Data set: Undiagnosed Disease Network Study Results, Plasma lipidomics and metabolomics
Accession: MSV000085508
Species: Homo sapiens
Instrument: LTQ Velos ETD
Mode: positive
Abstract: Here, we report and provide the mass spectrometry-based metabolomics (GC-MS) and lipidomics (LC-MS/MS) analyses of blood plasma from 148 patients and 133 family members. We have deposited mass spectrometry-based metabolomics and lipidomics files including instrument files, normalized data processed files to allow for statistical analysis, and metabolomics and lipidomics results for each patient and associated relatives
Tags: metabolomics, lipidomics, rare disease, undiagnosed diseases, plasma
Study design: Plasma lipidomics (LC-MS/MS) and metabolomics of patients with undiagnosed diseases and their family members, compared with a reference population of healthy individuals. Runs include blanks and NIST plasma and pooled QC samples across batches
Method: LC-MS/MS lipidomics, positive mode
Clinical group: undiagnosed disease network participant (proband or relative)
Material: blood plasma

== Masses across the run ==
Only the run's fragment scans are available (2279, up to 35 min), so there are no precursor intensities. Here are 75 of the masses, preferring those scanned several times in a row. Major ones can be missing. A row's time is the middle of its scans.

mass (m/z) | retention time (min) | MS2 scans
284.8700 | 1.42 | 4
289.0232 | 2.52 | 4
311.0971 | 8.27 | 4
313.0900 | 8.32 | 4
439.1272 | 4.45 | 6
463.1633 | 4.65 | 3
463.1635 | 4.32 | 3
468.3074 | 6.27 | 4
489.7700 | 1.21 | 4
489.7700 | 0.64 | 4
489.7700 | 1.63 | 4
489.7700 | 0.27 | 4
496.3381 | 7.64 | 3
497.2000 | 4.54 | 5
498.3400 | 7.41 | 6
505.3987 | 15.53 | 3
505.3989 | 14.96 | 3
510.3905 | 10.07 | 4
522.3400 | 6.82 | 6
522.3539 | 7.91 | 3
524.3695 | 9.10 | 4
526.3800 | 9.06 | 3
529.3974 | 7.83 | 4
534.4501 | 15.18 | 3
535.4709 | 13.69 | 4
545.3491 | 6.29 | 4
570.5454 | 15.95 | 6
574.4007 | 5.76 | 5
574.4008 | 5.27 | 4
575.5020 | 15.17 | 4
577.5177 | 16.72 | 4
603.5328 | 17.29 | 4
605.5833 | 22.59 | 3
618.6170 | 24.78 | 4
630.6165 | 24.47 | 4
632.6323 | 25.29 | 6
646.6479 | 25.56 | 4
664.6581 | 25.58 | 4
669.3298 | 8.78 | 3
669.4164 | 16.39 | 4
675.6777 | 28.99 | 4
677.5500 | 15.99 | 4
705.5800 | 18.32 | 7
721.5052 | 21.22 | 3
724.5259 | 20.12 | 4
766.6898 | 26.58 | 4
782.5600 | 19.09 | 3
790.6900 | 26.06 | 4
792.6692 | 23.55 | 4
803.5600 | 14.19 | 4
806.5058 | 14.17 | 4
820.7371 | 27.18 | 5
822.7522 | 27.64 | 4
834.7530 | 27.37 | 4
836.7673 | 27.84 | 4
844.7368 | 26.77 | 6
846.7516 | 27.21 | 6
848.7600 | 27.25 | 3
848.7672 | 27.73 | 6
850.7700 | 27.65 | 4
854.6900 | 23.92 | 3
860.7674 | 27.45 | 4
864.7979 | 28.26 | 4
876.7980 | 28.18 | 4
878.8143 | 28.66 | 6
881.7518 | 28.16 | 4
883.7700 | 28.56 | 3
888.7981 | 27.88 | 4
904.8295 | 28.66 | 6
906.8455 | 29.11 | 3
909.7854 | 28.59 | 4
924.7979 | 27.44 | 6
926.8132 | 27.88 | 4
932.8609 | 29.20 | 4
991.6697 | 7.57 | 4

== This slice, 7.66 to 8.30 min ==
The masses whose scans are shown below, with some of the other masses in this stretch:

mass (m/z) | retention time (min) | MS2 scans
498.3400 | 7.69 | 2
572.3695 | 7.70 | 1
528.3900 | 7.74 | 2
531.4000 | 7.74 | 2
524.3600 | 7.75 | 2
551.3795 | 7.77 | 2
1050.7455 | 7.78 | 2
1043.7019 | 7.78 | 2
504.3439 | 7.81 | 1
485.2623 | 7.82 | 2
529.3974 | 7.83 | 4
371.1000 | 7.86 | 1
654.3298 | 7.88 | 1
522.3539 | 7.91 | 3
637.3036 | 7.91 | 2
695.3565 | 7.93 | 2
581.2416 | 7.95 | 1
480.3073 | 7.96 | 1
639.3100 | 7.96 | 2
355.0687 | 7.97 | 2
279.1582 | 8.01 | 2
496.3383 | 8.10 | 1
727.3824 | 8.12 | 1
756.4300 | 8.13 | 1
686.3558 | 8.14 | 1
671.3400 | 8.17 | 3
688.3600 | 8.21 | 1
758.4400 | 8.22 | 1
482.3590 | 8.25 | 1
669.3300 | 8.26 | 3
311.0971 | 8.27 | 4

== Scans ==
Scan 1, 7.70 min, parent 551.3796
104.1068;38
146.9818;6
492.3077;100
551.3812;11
Losses from the precursor: C3H9N to 492.3077. By mass alone: 104.1068 C5H14NO+. Possible markers: 104.1068 (choline).

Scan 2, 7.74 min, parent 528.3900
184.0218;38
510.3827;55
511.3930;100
Tentative composition C29H54NO7+. A better scan would help confirm this. Some main peaks are unassigned, so the spectrum may be mixed.

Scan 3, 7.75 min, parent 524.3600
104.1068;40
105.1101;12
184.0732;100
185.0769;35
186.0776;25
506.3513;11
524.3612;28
Tentative composition C26H53NO7P+. Likely class: Glycerophospholipids. What was isolated is the M+2 isotope of that ion.

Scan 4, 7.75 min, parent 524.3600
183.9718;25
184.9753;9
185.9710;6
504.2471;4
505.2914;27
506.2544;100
Tentative composition C26H53NO7P+. What was isolated is the M+2 isotope of that ion.

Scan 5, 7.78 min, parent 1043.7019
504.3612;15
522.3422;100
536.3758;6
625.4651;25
The ion is C52H105N2O14P2+. A better scan would help confirm this. Some main peaks are unassigned, so the spectrum may be mixed.

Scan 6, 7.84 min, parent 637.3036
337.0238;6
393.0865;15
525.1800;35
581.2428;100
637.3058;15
Tentative composition C33H51O8P2+. This ion alone may not settle the call.
Fragment ions:
337.0238 = C11H15O8P2+
393.0865 = C15H23O8P2+
525.1800 = C25H35O8P2+
581.2428 = C29H43O8P2+ (C4H8 lost)
637.3058 = C33H51O8P2+ (precursor)

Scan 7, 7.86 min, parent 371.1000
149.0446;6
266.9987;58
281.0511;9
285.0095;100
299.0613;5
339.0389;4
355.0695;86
Likely siloxane background ion. A better scan would help confirm this.

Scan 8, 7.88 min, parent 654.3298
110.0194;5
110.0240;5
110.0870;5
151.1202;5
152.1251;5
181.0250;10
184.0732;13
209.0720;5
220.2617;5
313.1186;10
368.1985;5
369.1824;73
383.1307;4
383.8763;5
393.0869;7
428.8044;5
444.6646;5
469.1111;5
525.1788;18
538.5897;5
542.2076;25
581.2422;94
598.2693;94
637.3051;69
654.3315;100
Tentative composition C33H54NO8P2+. A better scan would help confirm this.
Fragment ions:
181.0250 = C5H10O5P+
184.0732 = C5H15NO4P+
313.1186 = C15H22O5P+
368.1985 = C19H31NO4P+
369.1824 = C19H30O5P+
393.0869 = C15H23O8P2+
525.1788 = C25H35O8P2+
542.2076 = C25H38NO8P2+
581.2422 = C29H43O8P2+ (C4H11N lost)
598.2693 = C29H46NO8P2+ (C4H8 lost)
637.3051 = C33H51O8P2+ (NH3 lost)
654.3315 = C33H54NO8P2+ (precursor)

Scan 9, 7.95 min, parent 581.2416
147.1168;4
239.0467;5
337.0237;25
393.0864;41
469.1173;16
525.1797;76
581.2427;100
Losses from the precursor: C4H8 to 525.1797. By mass alone: 147.1168 C11H15+. Formula candidates: C30H37N4O6S+ 0.10.

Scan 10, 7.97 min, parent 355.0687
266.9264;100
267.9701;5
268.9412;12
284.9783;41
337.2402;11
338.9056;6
Likely siloxane background ion. A better scan would help confirm this.

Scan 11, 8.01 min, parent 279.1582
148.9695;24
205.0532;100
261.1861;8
The ion is C16H23O4+. A better scan would help confirm this. Some main peaks are unassigned, so the spectrum may be mixed.

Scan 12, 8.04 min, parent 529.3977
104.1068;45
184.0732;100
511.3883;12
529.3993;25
Losses from the precursor: H2O to 511.3883. Formula candidates: C32H53N2O4+ 0.86. If right, neutral C32H52N2O4, [M+H]+. Under C32H53N2O4+: assigned product ions: 511.3883 C32H51N2O3+, 104.1068 C5H14NO+.

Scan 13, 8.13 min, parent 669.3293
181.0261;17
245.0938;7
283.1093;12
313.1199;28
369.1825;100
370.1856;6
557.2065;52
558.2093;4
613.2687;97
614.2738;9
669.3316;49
Losses from the precursor: C4H8 to 613.2687. Formula candidates: C34H55O9P2+ 0.20.

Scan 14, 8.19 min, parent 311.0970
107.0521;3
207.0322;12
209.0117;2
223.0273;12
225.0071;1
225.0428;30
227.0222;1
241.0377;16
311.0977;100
Likely siloxane background ion.

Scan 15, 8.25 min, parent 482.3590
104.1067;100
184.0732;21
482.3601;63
Likely the lipid LPC O-16:0 (C24H52NO6P, [M+H]+).
Fragment ions:
104.1067 = C5H14NO+
184.0732 = C5H15NO4P+
482.3601 = C24H53NO6P+ (precursor)

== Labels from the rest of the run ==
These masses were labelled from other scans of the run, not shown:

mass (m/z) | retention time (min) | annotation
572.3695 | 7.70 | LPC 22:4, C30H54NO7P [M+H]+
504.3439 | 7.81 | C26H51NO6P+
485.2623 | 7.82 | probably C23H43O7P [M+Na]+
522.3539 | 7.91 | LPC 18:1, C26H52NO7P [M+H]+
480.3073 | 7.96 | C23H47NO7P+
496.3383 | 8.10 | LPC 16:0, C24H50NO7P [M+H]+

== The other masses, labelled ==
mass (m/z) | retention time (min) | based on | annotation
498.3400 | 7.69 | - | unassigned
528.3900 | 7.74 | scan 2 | tentatively C29H54NO7+ (the spectrum may be mixed)
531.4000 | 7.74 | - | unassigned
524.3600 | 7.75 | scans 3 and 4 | perhaps an isotope peak of C26H53NO7P+
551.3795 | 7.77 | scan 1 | unassigned
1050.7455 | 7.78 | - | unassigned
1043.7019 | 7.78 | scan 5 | probably C52H105N2O14P2+ (the spectrum may be mixed)
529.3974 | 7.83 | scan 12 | unassigned
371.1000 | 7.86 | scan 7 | probably a siloxane background ion
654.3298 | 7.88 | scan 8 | tentatively C33H54NO8P2+
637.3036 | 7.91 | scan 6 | tentatively C33H51O8P2+
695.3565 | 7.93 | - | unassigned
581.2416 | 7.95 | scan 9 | unassigned
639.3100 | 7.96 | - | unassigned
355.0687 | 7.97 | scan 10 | probably a siloxane background ion
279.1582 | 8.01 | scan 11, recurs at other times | probably C16H23O4+ (the spectrum may be mixed) (perhaps background, or a peak's tail)
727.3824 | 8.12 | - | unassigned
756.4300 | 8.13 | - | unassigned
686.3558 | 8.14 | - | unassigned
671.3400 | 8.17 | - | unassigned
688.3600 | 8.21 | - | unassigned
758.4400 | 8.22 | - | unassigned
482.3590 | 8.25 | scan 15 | likely LPC O-16:0, C24H52NO6P [M+H]+
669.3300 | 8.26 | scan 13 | unassigned
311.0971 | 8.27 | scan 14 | probably a siloxane background ion